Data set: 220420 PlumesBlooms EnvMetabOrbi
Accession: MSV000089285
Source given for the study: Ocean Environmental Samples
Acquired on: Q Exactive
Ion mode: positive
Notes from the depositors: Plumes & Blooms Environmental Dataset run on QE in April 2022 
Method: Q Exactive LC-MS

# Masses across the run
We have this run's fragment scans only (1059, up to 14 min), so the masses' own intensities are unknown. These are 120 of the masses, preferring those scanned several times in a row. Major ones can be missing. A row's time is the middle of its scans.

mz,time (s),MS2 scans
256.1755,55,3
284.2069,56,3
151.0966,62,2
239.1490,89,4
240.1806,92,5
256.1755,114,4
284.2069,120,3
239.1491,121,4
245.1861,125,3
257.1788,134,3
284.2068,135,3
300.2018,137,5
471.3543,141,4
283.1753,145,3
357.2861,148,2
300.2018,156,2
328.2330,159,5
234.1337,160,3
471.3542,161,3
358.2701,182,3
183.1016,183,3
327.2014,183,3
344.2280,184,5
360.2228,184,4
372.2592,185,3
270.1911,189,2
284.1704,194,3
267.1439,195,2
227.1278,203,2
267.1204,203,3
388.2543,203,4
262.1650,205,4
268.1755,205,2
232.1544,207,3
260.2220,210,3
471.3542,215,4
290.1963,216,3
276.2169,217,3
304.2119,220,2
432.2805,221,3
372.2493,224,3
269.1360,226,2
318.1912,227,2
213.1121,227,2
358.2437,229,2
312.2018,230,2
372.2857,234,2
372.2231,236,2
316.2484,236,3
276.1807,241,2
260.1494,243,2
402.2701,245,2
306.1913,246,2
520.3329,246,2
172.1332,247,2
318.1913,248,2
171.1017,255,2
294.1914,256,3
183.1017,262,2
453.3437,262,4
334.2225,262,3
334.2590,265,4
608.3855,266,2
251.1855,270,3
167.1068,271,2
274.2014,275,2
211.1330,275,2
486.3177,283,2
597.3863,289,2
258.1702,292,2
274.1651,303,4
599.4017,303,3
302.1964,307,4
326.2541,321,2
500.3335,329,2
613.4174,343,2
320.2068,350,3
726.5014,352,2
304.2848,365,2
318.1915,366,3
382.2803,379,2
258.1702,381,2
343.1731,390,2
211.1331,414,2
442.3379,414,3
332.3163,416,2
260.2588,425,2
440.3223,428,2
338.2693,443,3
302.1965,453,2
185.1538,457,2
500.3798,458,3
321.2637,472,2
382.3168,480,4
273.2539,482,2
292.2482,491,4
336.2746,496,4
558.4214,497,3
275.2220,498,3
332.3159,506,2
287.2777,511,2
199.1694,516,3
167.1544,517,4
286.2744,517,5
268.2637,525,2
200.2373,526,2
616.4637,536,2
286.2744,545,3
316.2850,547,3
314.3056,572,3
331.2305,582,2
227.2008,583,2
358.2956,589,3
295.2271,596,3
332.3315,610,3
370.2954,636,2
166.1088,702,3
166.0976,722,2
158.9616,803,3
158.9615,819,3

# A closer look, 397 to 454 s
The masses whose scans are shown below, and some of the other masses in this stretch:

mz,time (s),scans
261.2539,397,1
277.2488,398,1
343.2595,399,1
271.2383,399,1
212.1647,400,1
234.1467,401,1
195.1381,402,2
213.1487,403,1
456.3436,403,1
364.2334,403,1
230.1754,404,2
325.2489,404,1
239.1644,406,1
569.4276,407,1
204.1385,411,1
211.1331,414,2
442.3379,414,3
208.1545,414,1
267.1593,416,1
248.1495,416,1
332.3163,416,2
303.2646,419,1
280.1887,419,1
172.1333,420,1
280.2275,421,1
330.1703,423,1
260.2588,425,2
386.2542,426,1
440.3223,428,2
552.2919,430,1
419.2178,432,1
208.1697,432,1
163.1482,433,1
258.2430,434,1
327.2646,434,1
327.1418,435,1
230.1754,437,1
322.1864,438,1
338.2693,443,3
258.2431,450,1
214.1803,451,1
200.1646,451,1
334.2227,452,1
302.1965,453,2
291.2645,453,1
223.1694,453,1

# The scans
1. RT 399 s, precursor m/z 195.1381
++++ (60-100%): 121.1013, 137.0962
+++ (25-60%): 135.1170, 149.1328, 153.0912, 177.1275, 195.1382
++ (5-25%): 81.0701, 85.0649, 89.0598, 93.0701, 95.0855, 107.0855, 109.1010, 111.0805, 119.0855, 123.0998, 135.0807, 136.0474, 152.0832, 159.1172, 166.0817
Ion formula C12H19O2+; adduct and structure open.
Fragment ions:
- 81.0701 C6H9+
- 85.0649 C5H9O+
- 93.0701 C7H9+
- 95.0855 C7H11+
- 107.0855 C8H11+
- 109.1010 C8H13+
- 111.0805 C7H11O+
- 119.0855 C9H11+
- 121.1013 C9H13+
- 135.0807 C9H11O+
- 135.1170 C10H15+
- 137.0962 C9H13O+
- 149.1328 C11H17+
- 153.0912 C9H13O2+
- 159.1172 C12H15+
- 177.1275 C12H17O+
- 195.1382 precursor

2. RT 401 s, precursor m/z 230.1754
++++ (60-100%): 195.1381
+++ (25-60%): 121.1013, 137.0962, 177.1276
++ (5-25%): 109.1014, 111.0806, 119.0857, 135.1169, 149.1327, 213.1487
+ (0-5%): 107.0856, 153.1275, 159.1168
Likely formula C12H20O3 ([M+NH4]+, ion C12H24NO3+). Class: Lactones.
Fragment ions:
- 109.1014 C8H13+
- 111.0806 C7H11O+
- 119.0857 C9H11+
- 121.1013 C9H13+
- 135.1169 C10H15+
- 137.0962 C9H13O+
- 149.1327 C11H17+
- 159.1168 C12H15+
- 177.1276 C12H17O+
- 195.1381 C12H19O2+
- 213.1487 C12H21O3+

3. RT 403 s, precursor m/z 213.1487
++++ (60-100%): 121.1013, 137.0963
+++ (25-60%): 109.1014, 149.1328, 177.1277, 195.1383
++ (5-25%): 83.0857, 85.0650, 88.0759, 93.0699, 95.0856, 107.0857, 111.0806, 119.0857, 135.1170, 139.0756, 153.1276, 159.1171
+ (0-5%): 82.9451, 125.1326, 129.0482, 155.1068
Elutes with scan 2, and together they fit one molecule, C12H20O3, as [M+NH4]+ there and [M+H]+ here. So this ion is probably C12H21O3+.
Fragment ions:
- 83.0857 C6H11+
- 85.0650 C5H9O+
- 93.0699 C7H9+
- 95.0856 C7H11+
- 107.0857 C8H11+
- 109.1014 C8H13+
- 111.0806 C7H11O+
- 119.0857 C9H11+
- 121.1013 C9H13+
- 135.1170 C10H15+
- 137.0963 C9H13O+
- 139.0756 C8H11O2+
- 149.1328 C11H17+
- 153.1276 C10H17O+
- 155.1068 C9H15O2+
- 159.1171 C12H15+
- 177.1277 C12H17O+
- 195.1383 C12H19O2+

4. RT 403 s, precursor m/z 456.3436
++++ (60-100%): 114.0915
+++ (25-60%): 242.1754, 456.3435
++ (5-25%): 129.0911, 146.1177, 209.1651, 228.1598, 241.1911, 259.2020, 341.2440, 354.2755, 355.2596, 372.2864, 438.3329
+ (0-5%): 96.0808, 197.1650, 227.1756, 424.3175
Likely formula C24H45N3O5 ([M+H]+, ion C24H46N3O5+). Class: Fatty Acyls.
Fragment ions:
- 96.0808 C6H10N+
- 114.0915 C6H12NO+
- 129.0911 C7H13O2+
- 146.1177 C7H16NO2+
- 209.1651 C12H21N2O+
- 227.1756 C12H23N2O2+
- 228.1598 C12H22NO3+
- 241.1911 C13H25N2O2+
- 242.1754 C13H24NO3+
- 259.2020 C13H27N2O3+
- 341.2440 C18H33N2O4+
- 354.2755 C19H36N3O3+
- 355.2596 C19H35N2O4+
- 372.2864 C19H38N3O4+
- 438.3329 C24H44N3O4+
- 456.3435 precursor

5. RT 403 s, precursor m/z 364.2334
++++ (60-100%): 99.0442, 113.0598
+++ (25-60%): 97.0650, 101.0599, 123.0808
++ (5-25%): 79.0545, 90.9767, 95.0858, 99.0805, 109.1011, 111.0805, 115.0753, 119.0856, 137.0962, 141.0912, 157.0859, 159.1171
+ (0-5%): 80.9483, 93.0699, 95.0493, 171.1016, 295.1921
Likely formula C17H30O7 ([M+NH4]+, ion C17H34NO7+).
Fragment ions:
- 79.0545 C6H7+
- 93.0699 C7H9+
- 95.0493 C6H7O+
- 95.0858 C7H11+
- 97.0650 C6H9O+
- 99.0442 C5H7O2+
- 99.0805 C6H11O+
- 101.0599 C5H9O2+
- 109.1011 C8H13+
- 111.0805 C7H11O+
- 113.0598 C6H9O2+
- 115.0753 C6H11O2+
- 119.0856 C9H11+
- 123.0808 C8H11O+
- 137.0962 C9H13O+
- 141.0912 C8H13O2+
- 157.0859 C8H13O3+
- 159.1171 C12H15+

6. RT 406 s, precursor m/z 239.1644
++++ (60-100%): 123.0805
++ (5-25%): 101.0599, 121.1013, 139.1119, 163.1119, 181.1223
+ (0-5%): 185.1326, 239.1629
Ion formula C14H23O3+; adduct and structure open.
Fragment ions:
- 101.0599 C5H9O2+
- 121.1013 C9H13+
- 123.0805 C8H11O+
- 139.1119 C9H15O+
- 163.1119 C11H15O+
- 181.1223 C11H17O2+
- 239.1629 precursor

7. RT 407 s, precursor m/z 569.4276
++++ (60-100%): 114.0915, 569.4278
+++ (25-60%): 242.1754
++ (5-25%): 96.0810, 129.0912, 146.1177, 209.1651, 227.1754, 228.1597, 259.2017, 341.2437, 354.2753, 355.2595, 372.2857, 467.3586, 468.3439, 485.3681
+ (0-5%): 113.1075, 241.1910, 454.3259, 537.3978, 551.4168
Likely formula C30H56N4O6 ([M+H]+, ion C30H57N4O6+). Class: Fatty Acyls.
Fragment ions:
- 96.0810 C6H10N+
- 114.0915 C6H12NO+
- 129.0912 C7H13O2+
- 146.1177 C7H16NO2+
- 209.1651 C12H21N2O+
- 227.1754 C12H23N2O2+
- 228.1597 C12H22NO3+
- 242.1754 C13H24NO3+
- 259.2017 C13H27N2O3+
- 341.2437 C18H33N2O4+
- 354.2753 C19H36N3O3+
- 355.2595 C19H35N2O4+
- 372.2857 C19H38N3O4+
- 467.3586 C25H47N4O4+
- 468.3439 C25H46N3O5+
- 551.4168 C30H55N4O5+
- 569.4278 precursor
Chance of each structure for C30H56N4O6 [M+H]+:
- CCCCC(=O)NCCCCCC(=O)NCCCCCC(=O)NCCCCCC(=O)NCCCCCC(=O)OC (in silico) (0.14)
- none of these (0.86)

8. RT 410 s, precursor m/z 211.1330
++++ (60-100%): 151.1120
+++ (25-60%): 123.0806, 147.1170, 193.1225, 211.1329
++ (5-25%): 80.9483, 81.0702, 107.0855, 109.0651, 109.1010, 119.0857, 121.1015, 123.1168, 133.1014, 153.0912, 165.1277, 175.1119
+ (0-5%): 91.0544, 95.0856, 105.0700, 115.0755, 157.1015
Likely formula C12H18O3 ([M+H]+, ion C12H19O3+).
Fragment ions:
- 81.0702 C6H9+
- 95.0856 C7H11+
- 105.0700 C8H9+
- 107.0855 C8H11+
- 109.0651 C7H9O+
- 109.1010 C8H13+
- 115.0755 C6H11O2+
- 119.0857 C9H11+
- 121.1015 C9H13+
- 123.0806 C8H11O+
- 123.1168 C9H15+
- 133.1014 C10H13+
- 147.1170 C11H15+
- 151.1120 C10H15O+
- 153.0912 C9H13O2+
- 157.1015 C12H13+
- 165.1277 C11H17O+
- 175.1119 C12H15O+
- 193.1225 C12H17O2+
- 211.1329 precursor

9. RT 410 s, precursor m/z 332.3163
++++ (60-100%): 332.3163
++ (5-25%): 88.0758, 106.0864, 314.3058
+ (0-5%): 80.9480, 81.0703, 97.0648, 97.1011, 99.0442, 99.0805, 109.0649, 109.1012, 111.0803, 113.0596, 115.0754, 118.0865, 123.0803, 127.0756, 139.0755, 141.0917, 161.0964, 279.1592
Likely formula C19H41NO3 ([M+H]+, ion C19H42NO3+).
Fragment ions:
- 81.0703 C6H9+
- 88.0758 C4H10NO+
- 97.0648 C6H9O+
- 97.1011 C7H13+
- 99.0442 C5H7O2+
- 99.0805 C6H11O+
- 106.0864 C4H12NO2+
- 109.0649 C7H9O+
- 109.1012 C8H13+
- 111.0803 C7H11O+
- 113.0596 C6H9O2+
- 115.0754 C6H11O2+
- 118.0865 C5H12NO2+
- 123.0803 C8H11O+
- 127.0756 C7H11O2+
- 141.0917 C8H13O2+
- 314.3058 C19H40NO2+
- 332.3163 precursor

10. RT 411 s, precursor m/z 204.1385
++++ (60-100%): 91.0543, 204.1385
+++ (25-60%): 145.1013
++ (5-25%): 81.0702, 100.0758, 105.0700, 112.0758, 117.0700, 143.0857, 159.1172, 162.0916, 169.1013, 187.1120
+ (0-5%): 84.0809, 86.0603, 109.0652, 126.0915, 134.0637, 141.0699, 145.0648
Likely formula C13H17NO ([M+H]+, ion C13H18NO+).
Fragment ions:
- 81.0702 C6H9+
- 91.0543 C7H7+
- 100.0758 C5H10NO+
- 105.0700 C8H9+
- 109.0652 C7H9O+
- 112.0758 C6H10NO+
- 117.0700 C9H9+
- 126.0915 C7H12NO+
- 143.0857 C11H11+
- 145.0648 C10H9O+
- 145.1013 C11H13+
- 159.1172 C12H15+
- 162.0916 C10H12NO+
- 169.1013 C13H13+
- 187.1120 C13H15O+
- 204.1385 precursor

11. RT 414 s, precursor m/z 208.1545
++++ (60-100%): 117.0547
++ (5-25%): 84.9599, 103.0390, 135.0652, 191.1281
Likely formula C9H18O4 ([M+NH4]+, ion C9H22NO4+). Much of the strong signal is not assigned to this ion.

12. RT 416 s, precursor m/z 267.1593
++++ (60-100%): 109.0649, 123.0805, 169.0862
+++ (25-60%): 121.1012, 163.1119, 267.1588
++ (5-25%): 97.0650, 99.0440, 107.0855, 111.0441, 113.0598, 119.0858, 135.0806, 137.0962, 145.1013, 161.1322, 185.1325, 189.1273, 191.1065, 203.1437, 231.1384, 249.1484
Ion formula C15H23O4+; adduct and structure open.
Fragment ions:
- 97.0650 C6H9O+
- 99.0440 C5H7O2+
- 107.0855 C8H11+
- 109.0649 C7H9O+
- 111.0441 C6H7O2+
- 113.0598 C6H9O2+
- 119.0858 C9H11+
- 121.1012 C9H13+
- 123.0805 C8H11O+
- 135.0806 C9H11O+
- 137.0962 C9H13O+
- 145.1013 C11H13+
- 161.1322 C12H17+
- 163.1119 C11H15O+
- 169.0862 C9H13O3+
- 185.1325 C14H17+
- 189.1273 C13H17O+
- 191.1065 C12H15O2+
- 203.1437 C14H19O+
- 231.1384 C15H19O2+
- 249.1484 C15H21O3+
- 267.1588 precursor

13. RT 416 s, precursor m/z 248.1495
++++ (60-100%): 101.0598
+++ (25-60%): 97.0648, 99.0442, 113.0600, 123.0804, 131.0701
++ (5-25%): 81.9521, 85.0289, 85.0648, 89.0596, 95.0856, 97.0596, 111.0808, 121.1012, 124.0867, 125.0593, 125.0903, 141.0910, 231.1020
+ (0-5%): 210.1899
Likely formula C11H18O5 ([M+NH4]+, ion C11H22NO5+).
Fragment ions:
- 85.0289 C4H5O2+
- 85.0648 C5H9O+
- 89.0596 C4H9O2+
- 95.0856 C7H11+
- 97.0648 C6H9O+
- 99.0442 C5H7O2+
- 101.0598 C5H9O2+
- 111.0808 C7H11O+
- 113.0600 C6H9O2+
- 121.1012 C9H13+
- 123.0804 C8H11O+
- 125.0593 C7H9O2+
- 131.0701 C6H11O3+
- 141.0910 C8H13O2+

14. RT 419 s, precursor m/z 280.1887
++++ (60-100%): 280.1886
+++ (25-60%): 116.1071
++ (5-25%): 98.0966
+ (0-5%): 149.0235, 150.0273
Tentative composition C14H27NNaO3+. This ion alone may not settle the call.
Fragment ions:
- 98.0966 C6H12N+
- 116.1071 C6H14NO+
- 280.1886 precursor

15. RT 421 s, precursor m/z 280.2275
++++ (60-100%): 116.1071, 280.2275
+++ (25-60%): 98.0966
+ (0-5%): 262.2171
Likely formula C17H29NO2 ([M+H]+, ion C17H30NO2+). Class: Benzene and substituted derivatives.
Fragment ions:
- 98.0966 C6H12N+
- 116.1071 C6H14NO+
- 262.2171 C17H28NO+
- 280.2275 precursor

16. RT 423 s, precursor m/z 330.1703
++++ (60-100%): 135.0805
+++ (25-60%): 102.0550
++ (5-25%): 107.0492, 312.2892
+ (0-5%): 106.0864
Likely formula C19H23NO4 ([M+H]+, ion C19H24NO4+). Class: Benzene and substituted derivatives.
Fragment ions:
- 102.0550 C4H8NO2+
- 107.0492 C7H7O+
- 135.0805 C9H11O+
Chance of each structure for C19H23NO4 [M+H]+:
- CC(C)(c1ccc(O)cc1)c1ccc(OCC(O)CNC=O)cc1 (in silico) (0.20)
- none of these (0.80)

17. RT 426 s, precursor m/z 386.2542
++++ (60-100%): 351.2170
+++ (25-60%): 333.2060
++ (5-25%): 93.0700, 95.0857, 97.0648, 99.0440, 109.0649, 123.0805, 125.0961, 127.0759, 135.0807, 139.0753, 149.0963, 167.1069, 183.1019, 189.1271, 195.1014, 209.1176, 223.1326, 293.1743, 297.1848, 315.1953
Tentative composition C20H36NO6+.
Fragment ions:
- 93.0700 C7H9+
- 95.0857 C7H11+
- 97.0648 C6H9O+
- 99.0440 C5H7O2+
- 109.0649 C7H9O+
- 123.0805 C8H11O+
- 125.0961 C8H13O+
- 127.0759 C7H11O2+
- 135.0807 C9H11O+
- 139.0753 C8H11O2+
- 149.0963 C10H13O+
- 167.1069 C10H15O2+
- 183.1019 C10H15O3+
- 189.1271 C13H17O+
- 195.1014 C11H15O3+
- 209.1176 C12H17O3+
- 223.1326 C13H19O3+
- 293.1743 C17H25O4+
- 297.1848 C20H25O2+
- 315.1953 C20H27O3+
- 333.2060 C20H29O4+
- 351.2170 C20H31O5+

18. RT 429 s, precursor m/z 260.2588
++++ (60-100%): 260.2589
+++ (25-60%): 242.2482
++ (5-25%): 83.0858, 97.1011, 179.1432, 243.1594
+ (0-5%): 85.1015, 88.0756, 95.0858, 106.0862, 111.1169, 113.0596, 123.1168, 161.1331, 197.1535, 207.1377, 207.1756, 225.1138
Ion formula C15H34NO2+; adduct and structure open.
Fragment ions:
- 83.0858 C6H11+
- 85.1015 C6H13+
- 97.1011 C7H13+
- 111.1169 C8H15+
- 123.1168 C9H15+
- 242.2482 C15H32NO+
- 260.2589 precursor

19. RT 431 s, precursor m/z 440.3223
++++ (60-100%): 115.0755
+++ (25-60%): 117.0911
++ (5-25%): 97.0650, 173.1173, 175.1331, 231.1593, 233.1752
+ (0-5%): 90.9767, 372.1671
Likely formula C21H42O8 ([M+NH4]+, ion C21H46NO8+). Class: Organooxygen compounds.
Fragment ions:
- 97.0650 C6H9O+
- 115.0755 C6H11O2+
- 117.0911 C6H13O2+
- 173.1173 C9H17O3+
- 175.1331 C9H19O3+
- 231.1593 C12H23O4+
- 233.1752 C12H25O4+
Chance of each structure for C21H42O8 [M+NH4]+:
- CC(O)COC(C)COC(C)COC(C)COC(C)COC(C)COCC1CO1 (in silico) (0.13)
- none of these (0.87)

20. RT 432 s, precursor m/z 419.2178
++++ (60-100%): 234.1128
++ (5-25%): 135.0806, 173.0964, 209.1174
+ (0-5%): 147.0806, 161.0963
Likely formula C22H27NO6 ([M+NH4]+, ion C22H31N2O6+). Class: Benzene and substituted derivatives.
Fragment ions:
- 135.0806 C9H11O+
- 161.0963 C11H13O+
- 173.0964 C12H13O+
- 209.1174 C12H17O3+
- 234.1128 C13H16NO3+
Chance of each structure for C22H27NO6 [M+NH4]+:
- CC(C)(c1ccc(OCC(O)CO)cc1)c1ccc(OCC2CNC(=O)O2)cc1 (in silico) (0.19)
- none of these (0.81)

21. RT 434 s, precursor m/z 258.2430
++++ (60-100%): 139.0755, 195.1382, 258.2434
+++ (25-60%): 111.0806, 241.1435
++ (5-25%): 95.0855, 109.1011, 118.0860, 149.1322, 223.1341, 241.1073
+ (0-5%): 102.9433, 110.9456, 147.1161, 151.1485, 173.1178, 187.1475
Tentative composition C15H32NO2+.

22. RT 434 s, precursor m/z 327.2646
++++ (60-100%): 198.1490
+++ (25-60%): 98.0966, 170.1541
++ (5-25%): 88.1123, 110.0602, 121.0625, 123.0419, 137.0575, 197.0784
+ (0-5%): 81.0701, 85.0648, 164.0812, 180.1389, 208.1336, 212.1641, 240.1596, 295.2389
Likely formula C18H34N2O3 ([M+H]+, ion C18H35N2O3+).
Fragment ions:
- 88.1123 C5H14N+
- 98.0966 C6H12N+
- 110.0602 C6H8NO+
- 170.1541 C10H20NO+
- 198.1490 C11H20NO2+
- 240.1596 C13H22NO3+

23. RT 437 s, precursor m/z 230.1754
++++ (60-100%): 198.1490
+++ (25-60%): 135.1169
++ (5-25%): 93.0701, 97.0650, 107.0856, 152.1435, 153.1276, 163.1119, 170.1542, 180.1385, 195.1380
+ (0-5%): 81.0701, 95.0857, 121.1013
Ion formula C12H24NO3+; adduct and structure open. Class: Fatty Acyls.
Fragment ions:
- 93.0701 C7H9+
- 95.0857 C7H11+
- 97.0650 C6H9O+
- 107.0856 C8H11+
- 121.1013 C9H13+
- 135.1169 C10H15+
- 152.1435 C10H18N+
- 153.1276 C10H17O+
- 163.1119 C11H15O+
- 170.1542 C10H20NO+
- 180.1385 C11H18NO+
- 195.1380 C12H19O2+
- 198.1490 C11H20NO2+

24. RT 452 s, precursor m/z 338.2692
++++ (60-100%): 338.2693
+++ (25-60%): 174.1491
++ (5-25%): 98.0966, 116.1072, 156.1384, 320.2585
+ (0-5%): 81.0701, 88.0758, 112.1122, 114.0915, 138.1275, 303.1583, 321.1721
Likely formula C20H35NO3 ([M+H]+, ion C20H36NO3+).
Fragment ions:
- 88.0758 C4H10NO+
- 98.0966 C6H12N+
- 112.1122 C7H14N+
- 114.0915 C6H12NO+
- 116.1072 C6H14NO+
- 138.1275 C9H16N+
- 156.1384 C9H18NO+
- 174.1491 C9H20NO2+
- 320.2585 C20H34NO2+
- 338.2693 precursor

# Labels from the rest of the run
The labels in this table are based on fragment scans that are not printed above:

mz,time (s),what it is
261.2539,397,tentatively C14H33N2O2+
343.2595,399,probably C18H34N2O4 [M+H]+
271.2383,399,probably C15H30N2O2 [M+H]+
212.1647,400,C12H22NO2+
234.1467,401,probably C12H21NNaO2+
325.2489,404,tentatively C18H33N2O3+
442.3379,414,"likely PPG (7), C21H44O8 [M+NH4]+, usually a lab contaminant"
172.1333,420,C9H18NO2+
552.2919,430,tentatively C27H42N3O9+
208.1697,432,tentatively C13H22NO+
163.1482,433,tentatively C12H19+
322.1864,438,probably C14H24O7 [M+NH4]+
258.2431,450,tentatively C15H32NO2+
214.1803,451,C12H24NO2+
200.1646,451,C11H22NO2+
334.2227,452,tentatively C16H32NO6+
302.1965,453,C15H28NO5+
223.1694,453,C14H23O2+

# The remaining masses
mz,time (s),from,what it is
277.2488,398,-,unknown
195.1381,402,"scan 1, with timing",probably [M+H-H2O]+ of the molecule that gives 213.1487 (C12H20O3)
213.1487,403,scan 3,probably C12H20O3 [M+H]+
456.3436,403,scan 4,probably C24H45N3O5 [M+H]+
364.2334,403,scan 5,probably C17H30O7 [M+NH4]+
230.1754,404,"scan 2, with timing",probably [M+NH4]+ of the molecule that gives 213.1487 (C12H20O3)
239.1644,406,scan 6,C14H23O3+
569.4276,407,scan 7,probably C30H56N4O6 [M+H]+
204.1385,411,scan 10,probably C13H17NO [M+H]+
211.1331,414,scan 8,probably C12H18O3 [M+H]+
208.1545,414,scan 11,probably C9H18O4 [M+NH4]+ (the spectrum may be mixed)
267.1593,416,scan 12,C15H23O4+
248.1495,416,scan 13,probably C11H18O5 [M+NH4]+
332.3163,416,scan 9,probably C19H41NO3 [M+H]+
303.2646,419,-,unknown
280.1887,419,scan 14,tentatively C14H27NNaO3+
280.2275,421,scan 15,probably C17H29NO2 [M+H]+
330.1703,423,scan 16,probably C19H23NO4 [M+H]+
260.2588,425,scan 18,C15H34NO2+
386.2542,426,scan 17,tentatively C20H36NO6+
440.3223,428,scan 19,probably C21H42O8 [M+NH4]+
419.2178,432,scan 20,probably C22H27NO6 [M+NH4]+
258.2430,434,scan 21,tentatively C15H32NO2+
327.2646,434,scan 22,probably C18H34N2O3 [M+H]+
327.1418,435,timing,probably [M+Na]+ of the molecule that gives 322.1864 (C14H24O7)
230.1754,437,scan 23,C12H24NO3+
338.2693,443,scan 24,probably C20H35NO3 [M+H]+
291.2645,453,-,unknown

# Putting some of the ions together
- At 403 s, 3 masses probably come from one molecule, C12H20O3: 213.1487 [M+H]+, 230.1754 [M+NH4]+ and 195.1381 [M+H-H2O]+.
- At 438 s, 2 masses probably come from one molecule, C14H24O7: 322.1864 [M+NH4]+ and 327.1418 [M+Na]+.